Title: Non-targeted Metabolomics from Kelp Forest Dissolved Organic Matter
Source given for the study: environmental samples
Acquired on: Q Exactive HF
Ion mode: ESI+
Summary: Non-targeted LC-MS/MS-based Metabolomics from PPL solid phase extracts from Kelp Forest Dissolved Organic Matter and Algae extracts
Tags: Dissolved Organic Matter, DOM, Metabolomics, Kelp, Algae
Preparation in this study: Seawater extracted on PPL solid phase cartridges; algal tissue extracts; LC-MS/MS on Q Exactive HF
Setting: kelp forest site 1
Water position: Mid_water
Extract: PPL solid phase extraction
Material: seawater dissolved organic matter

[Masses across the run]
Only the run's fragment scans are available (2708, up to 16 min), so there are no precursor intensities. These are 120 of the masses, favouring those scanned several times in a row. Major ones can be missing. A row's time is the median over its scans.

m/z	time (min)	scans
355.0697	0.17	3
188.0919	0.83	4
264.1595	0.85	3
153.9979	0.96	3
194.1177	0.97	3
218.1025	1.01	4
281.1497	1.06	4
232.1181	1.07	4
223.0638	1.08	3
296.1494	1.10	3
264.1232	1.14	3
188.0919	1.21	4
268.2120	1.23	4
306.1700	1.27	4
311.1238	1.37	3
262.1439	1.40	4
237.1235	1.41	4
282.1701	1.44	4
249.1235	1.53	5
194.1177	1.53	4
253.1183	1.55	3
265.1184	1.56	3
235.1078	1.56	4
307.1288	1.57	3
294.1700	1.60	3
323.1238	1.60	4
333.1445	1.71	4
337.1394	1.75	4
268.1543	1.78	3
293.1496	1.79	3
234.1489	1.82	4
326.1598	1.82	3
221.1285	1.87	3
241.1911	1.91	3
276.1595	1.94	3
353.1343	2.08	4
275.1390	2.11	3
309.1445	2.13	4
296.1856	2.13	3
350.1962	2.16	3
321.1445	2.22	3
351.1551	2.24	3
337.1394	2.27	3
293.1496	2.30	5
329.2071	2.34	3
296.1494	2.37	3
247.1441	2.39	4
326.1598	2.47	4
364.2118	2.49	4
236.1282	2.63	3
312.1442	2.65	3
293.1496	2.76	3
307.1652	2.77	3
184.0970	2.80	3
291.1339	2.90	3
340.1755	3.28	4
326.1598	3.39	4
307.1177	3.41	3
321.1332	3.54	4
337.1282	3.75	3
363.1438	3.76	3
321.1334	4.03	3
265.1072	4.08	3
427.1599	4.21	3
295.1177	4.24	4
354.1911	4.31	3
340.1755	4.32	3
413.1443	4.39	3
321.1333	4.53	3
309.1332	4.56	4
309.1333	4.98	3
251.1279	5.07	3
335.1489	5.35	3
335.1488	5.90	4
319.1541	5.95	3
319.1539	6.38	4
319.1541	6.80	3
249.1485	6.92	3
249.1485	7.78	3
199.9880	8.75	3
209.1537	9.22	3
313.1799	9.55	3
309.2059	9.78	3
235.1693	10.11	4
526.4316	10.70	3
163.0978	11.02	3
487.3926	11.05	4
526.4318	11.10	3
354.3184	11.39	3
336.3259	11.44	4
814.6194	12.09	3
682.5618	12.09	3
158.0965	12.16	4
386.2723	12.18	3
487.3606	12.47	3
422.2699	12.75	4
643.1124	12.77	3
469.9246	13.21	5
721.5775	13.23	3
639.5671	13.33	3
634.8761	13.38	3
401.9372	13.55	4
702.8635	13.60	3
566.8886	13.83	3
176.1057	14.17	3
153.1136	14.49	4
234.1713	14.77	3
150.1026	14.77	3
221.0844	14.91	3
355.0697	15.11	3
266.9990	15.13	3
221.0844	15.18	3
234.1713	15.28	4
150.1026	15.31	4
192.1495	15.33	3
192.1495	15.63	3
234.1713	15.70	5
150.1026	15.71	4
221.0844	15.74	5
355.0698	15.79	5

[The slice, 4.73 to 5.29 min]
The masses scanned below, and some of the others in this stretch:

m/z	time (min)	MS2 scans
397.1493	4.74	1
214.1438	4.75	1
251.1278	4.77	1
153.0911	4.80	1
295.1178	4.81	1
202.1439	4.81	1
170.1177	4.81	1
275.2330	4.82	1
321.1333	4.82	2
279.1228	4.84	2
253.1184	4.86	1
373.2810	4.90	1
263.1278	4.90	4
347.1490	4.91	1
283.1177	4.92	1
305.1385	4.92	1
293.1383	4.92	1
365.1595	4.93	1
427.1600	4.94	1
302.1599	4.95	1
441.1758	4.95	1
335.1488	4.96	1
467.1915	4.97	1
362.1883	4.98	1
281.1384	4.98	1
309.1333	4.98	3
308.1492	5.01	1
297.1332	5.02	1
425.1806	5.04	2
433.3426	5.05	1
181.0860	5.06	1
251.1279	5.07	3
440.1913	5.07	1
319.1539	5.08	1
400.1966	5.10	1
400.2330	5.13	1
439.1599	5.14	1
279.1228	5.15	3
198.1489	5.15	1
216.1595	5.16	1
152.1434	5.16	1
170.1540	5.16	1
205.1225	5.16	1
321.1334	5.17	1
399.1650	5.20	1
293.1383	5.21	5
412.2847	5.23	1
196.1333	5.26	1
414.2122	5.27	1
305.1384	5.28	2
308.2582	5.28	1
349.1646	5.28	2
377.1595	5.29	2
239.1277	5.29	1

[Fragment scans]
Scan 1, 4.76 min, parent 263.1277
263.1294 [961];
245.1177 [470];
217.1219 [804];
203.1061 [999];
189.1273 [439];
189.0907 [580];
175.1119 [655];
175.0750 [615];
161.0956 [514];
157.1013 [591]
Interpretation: Composition C15H19O4+; not identified further. Confidence 1.00.
Peak assignments:
  157.1013: C12H13+
  161.0956: C11H13O+
  175.0750: C11H11O2+ loss of C4H8O2
  175.1119: C12H15O+ loss of C3H4O3
  189.0907: C12H13O2+ loss of C3H6O2
  189.1273: C13H17O+ loss of C2H2O3
  203.1061: C13H15O2+ loss of C2H4O2
  217.1219: C14H17O2+ loss of CH2O2
  245.1177: C15H17O3+ loss of H2O
  263.1294: precursor

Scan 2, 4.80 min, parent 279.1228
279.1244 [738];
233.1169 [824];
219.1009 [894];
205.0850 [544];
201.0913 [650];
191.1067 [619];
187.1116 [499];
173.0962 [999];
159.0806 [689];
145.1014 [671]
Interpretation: Composition C15H19O5+; not identified further. Confidence 1.00.
Peak assignments:
  145.1014: C11H13+
  159.0806: C11H11O+
  173.0962: C12H13O+
  187.1116: C13H15O+ loss of C2H4O4
  191.1067: C12H15O2+ loss of C3H4O3
  201.0913: C13H13O2+ loss of C2H6O3
  233.1169: C14H17O3+ loss of CH2O2
  279.1244: precursor

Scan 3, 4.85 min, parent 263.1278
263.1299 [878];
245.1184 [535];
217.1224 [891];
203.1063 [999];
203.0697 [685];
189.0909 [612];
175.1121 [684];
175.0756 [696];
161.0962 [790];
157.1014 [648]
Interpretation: Composition C15H19O4+; not identified further. Confidence 1.00.
Peak assignments:
  157.1014: C12H13+
  161.0962: C11H13O+
  175.0756: C11H11O2+ loss of C4H8O2
  175.1121: C12H15O+ loss of C3H4O3
  189.0909: C12H13O2+ loss of C3H6O2
  203.1063: C13H15O2+ loss of C2H4O2
  217.1224: C14H17O2+ loss of CH2O2
  245.1184: C15H17O3+ loss of H2O
  263.1299: precursor

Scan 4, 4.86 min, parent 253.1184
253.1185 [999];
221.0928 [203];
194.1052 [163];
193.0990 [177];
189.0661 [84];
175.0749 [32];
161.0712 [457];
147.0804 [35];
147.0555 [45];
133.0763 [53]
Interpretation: C12H17N2O4+; most likely C12H16N2O4 as [M+H]+. No structure assigned. Confidence 0.98.
Structure candidates for C12H16N2O4 [M+H]+, most likely first:
  methyl 3-[5-(3-methoxy-3-oxopropyl)pyrazin-2-yl]propanoate, COC(=O)CCc1cnc(CCC(=O)OC)cn1 0.11
  other 0.89
Peak assignments:
  133.0763: C8H9N2+
  147.0555: C8H7N2O+
  147.0804: C10H11O+
  161.0712: C9H9N2O+ loss of C3H8O3
  175.0749: C11H11O2+ loss of CH6N2O2
  189.0661: C10H9N2O2+
  194.1052: C10H14N2O2+•
  221.0928: C11H13N2O3+ loss of CH4O
  253.1185: precursor

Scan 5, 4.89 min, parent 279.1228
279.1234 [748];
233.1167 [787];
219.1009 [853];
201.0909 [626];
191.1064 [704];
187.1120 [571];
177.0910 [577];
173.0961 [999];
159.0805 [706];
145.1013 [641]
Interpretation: Composition C15H19O5+; not identified further. Confidence 1.00.
Peak assignments:
  145.1013: C11H13+
  159.0805: C11H11O+
  173.0961: C12H13O+
  177.0910: C11H13O2+
  187.1120: C13H15O+ loss of C2H4O4
  191.1064: C12H15O2+ loss of C3H4O3
  201.0909: C13H13O2+ loss of C2H6O3
  233.1167: C14H17O3+ loss of CH2O2
  279.1234: precursor

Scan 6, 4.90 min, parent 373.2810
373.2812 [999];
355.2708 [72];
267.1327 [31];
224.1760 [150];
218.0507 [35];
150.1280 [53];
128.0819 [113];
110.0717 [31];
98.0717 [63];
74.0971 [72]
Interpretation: C18H37N4O4+; most likely C18H36N4O4 as [M+H]+. No structure assigned. Confidence 0.76.
Peak assignments:
  74.0971: C4H12N+
  98.0717: C4H8N3+
  110.0717: C5H8N3+
  128.0819: C5H10N3O+
  150.1280: C10H16N+
  224.1760: C12H22N3O+
  355.2708: C18H35N4O3+ loss of H2O
  373.2812: precursor

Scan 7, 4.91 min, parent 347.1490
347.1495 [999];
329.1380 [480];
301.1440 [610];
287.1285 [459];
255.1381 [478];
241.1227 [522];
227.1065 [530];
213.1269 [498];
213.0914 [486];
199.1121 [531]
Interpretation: Composition C19H23O6+; not identified further. Confidence 1.00.
Peak assignments:
  199.1121: C14H15O+
  213.0914: C14H13O2+
  213.1269: C15H17O+
  227.1065: C15H15O2+
  241.1227: C16H17O2+
  255.1381: C17H19O2+ loss of C2H4O4
  287.1285: C17H19O4+ loss of C2H4O2
  301.1440: C18H21O4+ loss of CH2O2
  329.1380: C19H21O5+ loss of H2O
  347.1495: precursor

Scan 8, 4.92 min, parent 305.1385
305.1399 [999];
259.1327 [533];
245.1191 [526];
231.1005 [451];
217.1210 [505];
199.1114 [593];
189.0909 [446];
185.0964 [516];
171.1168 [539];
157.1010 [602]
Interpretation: Composition C17H21O5+; not identified further. Confidence 1.00.
Peak assignments:
  157.1010: C12H13+
  171.1168: C13H15+
  185.0964: C13H13O+
  189.0909: C12H13O2+
  199.1114: C14H15O+
  259.1327: C16H19O3+ loss of CH2O2
  305.1399: precursor

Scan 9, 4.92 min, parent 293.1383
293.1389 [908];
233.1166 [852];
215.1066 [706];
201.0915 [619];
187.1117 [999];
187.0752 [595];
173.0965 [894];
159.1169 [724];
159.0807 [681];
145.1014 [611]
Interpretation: Composition C16H21O5+; not identified further. Confidence 1.00.
Peak assignments:
  145.1014: C11H13+
  159.0807: C11H11O+
  159.1169: C12H15+
  173.0965: C12H13O+
  187.0752: C12H11O2+
  187.1117: C13H15O+
  201.0915: C13H13O2+ loss of C3H8O3
  215.1066: C14H15O2+ loss of C2H6O3
  293.1389: precursor

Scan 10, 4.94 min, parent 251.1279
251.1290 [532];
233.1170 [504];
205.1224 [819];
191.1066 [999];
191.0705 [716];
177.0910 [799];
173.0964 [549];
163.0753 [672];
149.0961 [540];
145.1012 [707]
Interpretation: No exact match. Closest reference: parthenolide, C=C1C(=O)OC2C1CCC(C)=CCCC1(C)OC21 ([M+H]+ 249.1485), shifted by +1.9793 (+O -CH2). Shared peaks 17, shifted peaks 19. Likely C14H18O4, observed as [M+H]+. The formula is firmer than the structure.
Peak assignments:
  145.1012: C11H13+
  149.0961: C10H13O+
  163.0753: C10H11O2+ loss of C4H8O2
  173.0964: C12H13O+ loss of C2H6O3
  177.0910: C11H13O2+ loss of C3H6O2
  191.0705: C11H11O3+ loss of C3H8O
  191.1066: C12H15O2+ loss of C2H4O2
  205.1224: C13H17O2+ loss of CH2O2
  233.1170: C14H17O3+ loss of H2O
  251.1290: precursor

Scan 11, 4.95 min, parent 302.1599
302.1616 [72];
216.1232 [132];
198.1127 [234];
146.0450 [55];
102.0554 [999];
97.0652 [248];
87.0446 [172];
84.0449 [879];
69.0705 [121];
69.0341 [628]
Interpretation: Composition C14H24NO6+; not identified further. Confidence 1.00.
Peak assignments:
  69.0341: C4H5O+
  69.0705: C5H9+
  84.0449: C4H6NO+
  87.0446: C4H7O2+
  97.0652: C6H9O+
  102.0554: C4H8NO2+
  146.0450: C5H8NO4+
  198.1127: C10H16NO3+
  216.1232: C10H18NO4+ loss of C4H6O2
  302.1616: precursor

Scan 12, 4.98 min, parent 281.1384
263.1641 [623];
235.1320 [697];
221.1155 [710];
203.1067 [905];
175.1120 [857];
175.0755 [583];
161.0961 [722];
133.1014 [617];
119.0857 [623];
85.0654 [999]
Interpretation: C15H21O5+; most likely C15H20O5 as [M+H]+. No structure assigned. Confidence 0.84.
Peak assignments:
  85.0654: C5H9O+
  119.0857: C9H11+
  133.1014: C10H13+
  161.0961: C11H13O+
  175.0755: C11H11O2+
  175.1120: C12H15O+
  203.1067: C13H15O2+ loss of C2H6O3

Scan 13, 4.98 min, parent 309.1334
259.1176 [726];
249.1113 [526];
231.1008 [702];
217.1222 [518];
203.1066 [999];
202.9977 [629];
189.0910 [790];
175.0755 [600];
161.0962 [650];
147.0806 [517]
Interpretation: C16H21O6+; most likely C16H20O6 as [M+H]+. No structure assigned. Confidence 0.84.
Peak assignments:
  147.0806: C10H11O+
  161.0962: C11H13O+
  175.0755: C11H11O2+
  189.0910: C12H13O2+
  203.1066: C13H15O2+
  217.1222: C14H17O2+ loss of C2H4O4
  259.1176: C12H19O6+ loss of C4H2

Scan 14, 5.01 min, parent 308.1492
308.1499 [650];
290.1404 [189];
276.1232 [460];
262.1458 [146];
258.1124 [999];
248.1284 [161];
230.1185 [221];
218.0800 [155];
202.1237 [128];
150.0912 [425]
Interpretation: C16H22NO5+; most likely C16H21NO5 as [M+H]+. No structure assigned. Confidence 0.87.
Peak assignments:
  150.0912: C9H12NO+
  202.1237: C13H16NO+
  230.1185: C14H16NO2+ loss of C2H6O3
  248.1284: C14H18NO3+ loss of C2H4O2
  258.1124: C15H16NO3+
  276.1232: C15H18NO4+ loss of CH4O
  308.1499: precursor

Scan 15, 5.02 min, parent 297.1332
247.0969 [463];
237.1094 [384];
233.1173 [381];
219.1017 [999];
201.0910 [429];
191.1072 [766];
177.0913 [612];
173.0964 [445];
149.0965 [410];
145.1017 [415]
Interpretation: C15H21O6+; most likely C15H20O6 as [M+H]+. No structure assigned. Confidence 0.78.
Peak assignments:
  145.1017: C11H13+
  149.0965: C10H13O+
  173.0964: C12H13O+
  177.0913: C11H13O2+
  191.1072: C12H15O2+
  201.0910: C13H13O2+
  219.1017: C13H15O3+ loss of C2H6O3
  233.1173: C14H17O3+ loss of CH2O2 + H2O
  247.0969: C14H15O4+

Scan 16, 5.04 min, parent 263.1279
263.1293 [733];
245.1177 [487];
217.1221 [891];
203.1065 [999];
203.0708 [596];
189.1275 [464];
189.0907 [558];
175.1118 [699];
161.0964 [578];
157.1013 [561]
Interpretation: Composition C15H19O4+; not identified further. Confidence 1.00.
Peak assignments:
  157.1013: C12H13+
  161.0964: C11H13O+
  175.1118: C12H15O+ loss of C3H4O3
  189.0907: C12H13O2+ loss of C3H6O2
  189.1275: C13H17O+ loss of C2H2O3
  203.0708: C12H11O3+ loss of C3H8O
  203.1065: C13H15O2+ loss of C2H4O2
  217.1221: C14H17O2+ loss of CH2O2
  245.1177: C15H17O3+ loss of H2O
  263.1293: precursor

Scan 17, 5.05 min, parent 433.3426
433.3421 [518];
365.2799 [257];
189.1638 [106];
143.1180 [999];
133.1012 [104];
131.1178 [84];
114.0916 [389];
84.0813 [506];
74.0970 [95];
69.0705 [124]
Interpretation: Composition C26H45N2O3+; not identified further. Confidence 0.97.
Peak assignments:
  69.0705: C5H9+
  74.0970: C4H12N+
  84.0813: C5H10N+
  114.0916: C6H12NO+
  131.1178: C6H15N2O+
  133.1012: C10H13+
  143.1180: C7H15N2O+
  189.1638: C14H21+
  365.2799: C21H37N2O3+ loss of C5H8
  433.3421: precursor

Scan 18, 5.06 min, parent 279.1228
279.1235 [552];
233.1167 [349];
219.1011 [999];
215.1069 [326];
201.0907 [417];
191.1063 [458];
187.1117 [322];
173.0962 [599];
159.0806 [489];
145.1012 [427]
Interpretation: Composition C15H19O5+; not identified further. Confidence 1.00.
Peak assignments:
  145.1012: C11H13+
  159.0806: C11H11O+
  173.0962: C12H13O+
  187.1117: C13H15O+ loss of C2H4O4
  191.1063: C12H15O2+ loss of C3H4O3
  201.0907: C13H13O2+ loss of C2H6O3
  215.1069: C14H15O2+ loss of CH2O2 + H2O
  219.1011: C13H15O3+ loss of C2H4O2
  233.1167: C14H17O3+ loss of CH2O2
  279.1235: precursor

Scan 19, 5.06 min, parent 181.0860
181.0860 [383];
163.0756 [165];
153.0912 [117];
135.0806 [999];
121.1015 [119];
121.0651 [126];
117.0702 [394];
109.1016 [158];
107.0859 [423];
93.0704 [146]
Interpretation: Composition C10H13O3+; not identified further. Confidence 1.00.
Peak assignments:
  93.0704: C7H9+ loss of C3H4O3
  107.0859: C8H11+ loss of C2H2O3
  109.1016: C8H13+ loss of C2O3
  117.0702: C9H9+ loss of CH2O2 + H2O
  121.0651: C8H9O+ loss of C2H4O2
  135.0806: C9H11O+ loss of CH2O2
  153.0912: C9H13O2+ loss of CO
  163.0756: C10H11O2+ loss of H2O
  181.0860: precursor

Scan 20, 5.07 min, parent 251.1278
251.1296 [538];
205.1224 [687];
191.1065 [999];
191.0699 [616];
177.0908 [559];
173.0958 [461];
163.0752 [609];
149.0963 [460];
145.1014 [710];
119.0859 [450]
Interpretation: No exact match. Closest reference: parthenolide, C=C1C(=O)OC2C1CCC(C)=CCCC1(C)OC21 ([M+H]+ 249.1485), shifted by +1.9793 (+O -CH2). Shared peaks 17, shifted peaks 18. Likely C14H18O4, observed as [M+H]+. The link is tentative.
Peak assignments:
  119.0859: C9H11+
  145.1014: C11H13+
  149.0963: C10H13O+
  163.0752: C10H11O2+ loss of C4H8O2
  173.0958: C12H13O+ loss of C2H6O3
  177.0908: C11H13O2+ loss of C3H6O2
  191.0699: C11H11O3+ loss of C3H8O
  191.1065: C12H15O2+ loss of C2H4O2
  205.1224: C13H17O2+ loss of CH2O2
  251.1296: precursor

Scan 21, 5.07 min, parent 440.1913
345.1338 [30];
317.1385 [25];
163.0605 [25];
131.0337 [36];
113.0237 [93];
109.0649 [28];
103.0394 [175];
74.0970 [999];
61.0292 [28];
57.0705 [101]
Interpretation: Tentative formulas, best first: C21H30NO9+, score 0.78. Under C21H30NO9+: fragment formulas: 113.0237 C5H5O3+, 103.0394 C4H7O3+, 57.0705 C4H9+. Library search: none.

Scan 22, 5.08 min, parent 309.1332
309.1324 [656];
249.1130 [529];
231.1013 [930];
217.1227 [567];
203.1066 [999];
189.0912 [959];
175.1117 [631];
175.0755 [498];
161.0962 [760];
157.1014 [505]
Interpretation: C16H21O6+; most likely C16H20O6 as [M+H]+. No structure assigned. Confidence 0.86.
Peak assignments:
  157.1014: C12H13+
  161.0962: C11H13O+
  175.0755: C11H11O2+
  175.1117: C12H15O+
  189.0912: C12H13O2+
  203.1066: C13H15O2+
  217.1227: C14H17O2+ loss of C2H4O4
  231.1013: C14H15O3+ loss of C2H6O3
  249.1130: C14H17O4+ loss of C2H4O2
  309.1324: precursor

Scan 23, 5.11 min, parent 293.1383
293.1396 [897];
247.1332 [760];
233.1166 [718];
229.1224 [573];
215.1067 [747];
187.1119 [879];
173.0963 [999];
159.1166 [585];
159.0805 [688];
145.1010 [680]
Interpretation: Composition C16H21O5+; not identified further. Confidence 1.00.
Peak assignments:
  145.1010: C11H13+
  159.0805: C11H11O+
  159.1166: C12H15+
  173.0963: C12H13O+
  187.1119: C13H15O+
  215.1067: C14H15O2+ loss of C2H6O3
  229.1224: C15H17O2+ loss of CH2O2 + H2O
  247.1332: C15H19O3+ loss of CH2O2
  293.1396: precursor

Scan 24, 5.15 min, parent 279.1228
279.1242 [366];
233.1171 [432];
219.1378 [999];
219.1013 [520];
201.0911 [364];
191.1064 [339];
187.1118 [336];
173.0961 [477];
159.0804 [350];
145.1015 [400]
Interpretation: Composition C15H19O5+; not identified further. Confidence 1.00.
Peak assignments:
  145.1015: C11H13+
  159.0804: C11H11O+
  173.0961: C12H13O+
  187.1118: C13H15O+ loss of C2H4O4
  191.1064: C12H15O2+ loss of C3H4O3
  201.0911: C13H13O2+ loss of C2H6O3
  219.1013: C13H15O3+ loss of C2H4O2
  233.1171: C14H17O3+ loss of CH2O2
  279.1242: precursor

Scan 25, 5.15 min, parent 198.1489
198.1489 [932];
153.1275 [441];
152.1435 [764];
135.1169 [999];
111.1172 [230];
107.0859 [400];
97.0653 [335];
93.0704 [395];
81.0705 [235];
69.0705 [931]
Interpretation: Composition C11H20NO2+; not identified further. Confidence 1.00.
Peak assignments:
  69.0705: C5H9+
  81.0705: C6H9+
  93.0704: C7H9+
  97.0653: C6H9O+
  107.0859: C8H11+ loss of C3H9NO2
  111.1172: C8H15+ loss of C3H5NO2
  135.1169: C10H15+ loss of CH5NO2
  152.1435: C10H18N+ loss of CH2O2
  153.1275: C10H17O+ loss of CH3NO
  198.1489: precursor

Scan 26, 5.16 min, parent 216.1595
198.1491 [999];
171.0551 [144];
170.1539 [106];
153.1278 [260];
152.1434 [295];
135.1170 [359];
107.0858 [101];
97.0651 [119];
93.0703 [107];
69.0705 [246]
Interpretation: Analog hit: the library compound | CCCC(C)CC(CN)CC(=O)O | [M+H]+ | delta +27.9949 | +CO. (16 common, 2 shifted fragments) Likely C11H21NO3, observed as [M+H]+. The link is tentative.
Peak assignments:
  69.0705: C5H9+
  93.0703: C7H9+
  97.0651: C6H9O+
  107.0858: C8H11+
  135.1170: C10H15+
  152.1434: C10H18N+ loss of CH2O2 + H2O
  153.1278: C10H17O+ loss of CH5NO2
  170.1539: C10H20NO+ loss of CH2O2
  198.1491: C11H20NO2+ loss of H2O

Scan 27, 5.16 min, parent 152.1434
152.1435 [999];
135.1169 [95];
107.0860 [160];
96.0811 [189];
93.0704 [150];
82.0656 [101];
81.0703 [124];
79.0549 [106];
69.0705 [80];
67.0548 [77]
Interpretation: Composition C10H18N+; not identified further. Confidence 1.00.
Peak assignments:
  67.0548: C5H7+ loss of C5H11N
  69.0705: C5H9+ loss of C5H9N
  79.0549: C6H7+ loss of C4H11N
  81.0703: C6H9+ loss of C4H9N
  82.0656: C5H8N+ loss of C5H10
  93.0704: C7H9+ loss of C3H9N
  96.0811: C6H10N+ loss of C4H8
  107.0860: C8H11+ loss of C2H7N
  135.1169: C10H15+ loss of NH3
  152.1435: precursor

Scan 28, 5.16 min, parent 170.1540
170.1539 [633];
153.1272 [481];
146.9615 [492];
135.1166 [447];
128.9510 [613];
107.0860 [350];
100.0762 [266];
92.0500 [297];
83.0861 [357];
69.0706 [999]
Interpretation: Composition C10H20NO+; not identified further. Confidence 0.99.
Peak assignments:
  69.0706: C5H9+
  83.0861: C6H11+ loss of C4H9NO
  100.0762: C5H10NO+ loss of C5H10
  107.0860: C8H11+
  135.1166: C10H15+ loss of H2O + NH3
  153.1272: C10H17O+ loss of NH3
  170.1539: precursor

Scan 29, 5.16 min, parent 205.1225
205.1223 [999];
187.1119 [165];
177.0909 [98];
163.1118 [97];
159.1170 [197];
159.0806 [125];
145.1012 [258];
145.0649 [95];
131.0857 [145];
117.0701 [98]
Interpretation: Composition C13H17O2+; not identified further. Confidence 1.00.
Peak assignments:
  117.0701: C9H9+ loss of C4H8O2
  131.0857: C10H11+ loss of C3H6O2
  145.0649: C10H9O+ loss of C3H8O
  145.1012: C11H13+ loss of C2H4O2
  159.0806: C11H11O+ loss of C2H6O
  159.1170: C12H15+ loss of CH2O2
  163.1118: C11H15O+ loss of C2H2O
  177.0909: C11H13O2+ loss of C2H4
  187.1119: C13H15O+ loss of H2O
  205.1223: precursor

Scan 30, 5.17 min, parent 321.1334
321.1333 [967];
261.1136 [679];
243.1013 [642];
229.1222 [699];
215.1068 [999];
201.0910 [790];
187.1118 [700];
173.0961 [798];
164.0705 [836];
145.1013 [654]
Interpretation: Composition C17H21O6+; not identified further. Confidence 1.00.
Peak assignments:
  145.1013: C11H13+
  173.0961: C12H13O+
  187.1118: C13H15O+
  201.0910: C13H13O2+
  215.1068: C14H15O2+
  229.1222: C15H17O2+ loss of C2H4O4
  243.1013: C15H15O3+ loss of C2H6O3
  261.1136: C15H17O4+ loss of C2H4O2
  321.1333: precursor

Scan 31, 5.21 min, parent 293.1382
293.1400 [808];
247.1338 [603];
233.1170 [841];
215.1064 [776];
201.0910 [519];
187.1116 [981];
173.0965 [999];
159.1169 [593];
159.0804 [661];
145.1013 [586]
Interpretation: Composition C16H21O5+; not identified further. Confidence 1.00.
Peak assignments:
  145.1013: C11H13+
  159.0804: C11H11O+
  159.1169: C12H15+
  173.0965: C12H13O+
  187.1116: C13H15O+
  201.0910: C13H13O2+ loss of C3H8O3
  215.1064: C14H15O2+ loss of C2H6O3
  233.1170: C14H17O3+ loss of C2H4O2
  247.1338: C15H19O3+ loss of CH2O2
  293.1400: precursor

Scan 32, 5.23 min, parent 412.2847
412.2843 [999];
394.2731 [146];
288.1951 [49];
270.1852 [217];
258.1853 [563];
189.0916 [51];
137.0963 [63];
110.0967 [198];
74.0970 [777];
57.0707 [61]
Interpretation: Composition C26H38NO3+; not identified further. Confidence 0.99.
Peak assignments:
  57.0707: C4H9+
  74.0970: C4H12N+
  110.0967: C7H12N+
  137.0963: C9H13O+
  189.0916: C12H13O2+
  258.1853: C17H24NO+
  270.1852: C18H24NO+
  412.2843: precursor

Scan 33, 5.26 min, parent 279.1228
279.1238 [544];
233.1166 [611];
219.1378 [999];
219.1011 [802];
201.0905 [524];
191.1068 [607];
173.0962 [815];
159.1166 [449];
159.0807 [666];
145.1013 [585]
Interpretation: Composition C15H19O5+; not identified further. Confidence 1.00.
Peak assignments:
  145.1013: C11H13+
  159.0807: C11H11O+
  159.1166: C12H15+
  173.0962: C12H13O+
  191.1068: C12H15O2+ loss of C3H4O3
  201.0905: C13H13O2+ loss of C2H6O3
  219.1011: C13H15O3+ loss of C2H4O2
  279.1238: precursor

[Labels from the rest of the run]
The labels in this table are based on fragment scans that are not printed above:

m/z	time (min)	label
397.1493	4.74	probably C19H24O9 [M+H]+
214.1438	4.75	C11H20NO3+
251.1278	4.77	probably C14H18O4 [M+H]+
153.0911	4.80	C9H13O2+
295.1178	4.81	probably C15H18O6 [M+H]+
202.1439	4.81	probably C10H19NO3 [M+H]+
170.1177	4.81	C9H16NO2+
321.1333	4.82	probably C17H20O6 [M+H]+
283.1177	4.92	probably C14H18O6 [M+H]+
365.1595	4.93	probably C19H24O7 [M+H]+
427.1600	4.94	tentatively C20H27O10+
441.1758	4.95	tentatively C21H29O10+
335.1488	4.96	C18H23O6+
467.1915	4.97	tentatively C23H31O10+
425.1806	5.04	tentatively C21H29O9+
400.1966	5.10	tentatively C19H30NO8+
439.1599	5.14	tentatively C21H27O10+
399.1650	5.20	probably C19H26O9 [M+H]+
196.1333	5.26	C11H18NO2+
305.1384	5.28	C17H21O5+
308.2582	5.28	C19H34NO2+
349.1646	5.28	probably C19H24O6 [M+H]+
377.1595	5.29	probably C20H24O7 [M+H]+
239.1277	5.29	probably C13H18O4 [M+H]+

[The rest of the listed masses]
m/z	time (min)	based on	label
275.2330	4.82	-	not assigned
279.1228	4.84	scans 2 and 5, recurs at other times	C15H19O5+ (perhaps background, or a peak's tail)
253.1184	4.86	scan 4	probably C12H16N2O4 [M+H]+
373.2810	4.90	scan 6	probably C18H36N4O4 [M+H]+
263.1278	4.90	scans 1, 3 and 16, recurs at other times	C15H19O4+ (perhaps background, or a peak's tail)
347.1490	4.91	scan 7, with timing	probably [M+H-H2O]+ of the molecule that gives 365.1595 (C19H24O7)
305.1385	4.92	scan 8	C17H21O5+
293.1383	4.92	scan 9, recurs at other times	C16H21O5+ (perhaps background, or a peak's tail)
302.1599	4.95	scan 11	C14H24NO6+
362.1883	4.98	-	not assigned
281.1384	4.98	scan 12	probably C15H20O5 [M+H]+
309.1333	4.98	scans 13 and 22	probably C16H20O6 [M+H]+
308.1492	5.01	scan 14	probably C16H21NO5 [M+H]+
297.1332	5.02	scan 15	probably C15H20O6 [M+H]+
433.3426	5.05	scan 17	C26H45N2O3+
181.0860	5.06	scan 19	C10H13O3+
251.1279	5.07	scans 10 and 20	probably C14H18O4 [M+H]+
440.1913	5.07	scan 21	not assigned
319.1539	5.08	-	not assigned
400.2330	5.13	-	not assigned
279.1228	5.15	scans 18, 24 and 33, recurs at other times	C15H19O5+ (perhaps background, or a peak's tail)
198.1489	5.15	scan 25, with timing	probably [M+H-H2O]+ of the molecule that gives 216.1595 (C11H21NO3)
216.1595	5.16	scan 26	probably C11H21NO3 [M+H]+
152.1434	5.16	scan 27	C10H18N+
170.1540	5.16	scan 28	C10H20NO+
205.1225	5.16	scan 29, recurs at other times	C13H17O2+ (perhaps background, or a peak's tail)
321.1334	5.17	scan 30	C17H21O6+
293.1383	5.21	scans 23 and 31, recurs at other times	C16H21O5+ (perhaps background, or a peak's tail)
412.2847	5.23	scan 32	C26H38NO3+
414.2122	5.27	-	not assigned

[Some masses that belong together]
- At 4.93 min, 2 masses probably come from one molecule, C19H24O7: 365.1595 [M+H]+ and 347.1490 [M+H-H2O]+.
- At 5.16 min, 2 masses probably come from one molecule, C11H21NO3: 216.1595 [M+H]+ and 198.1489 [M+H-H2O]+.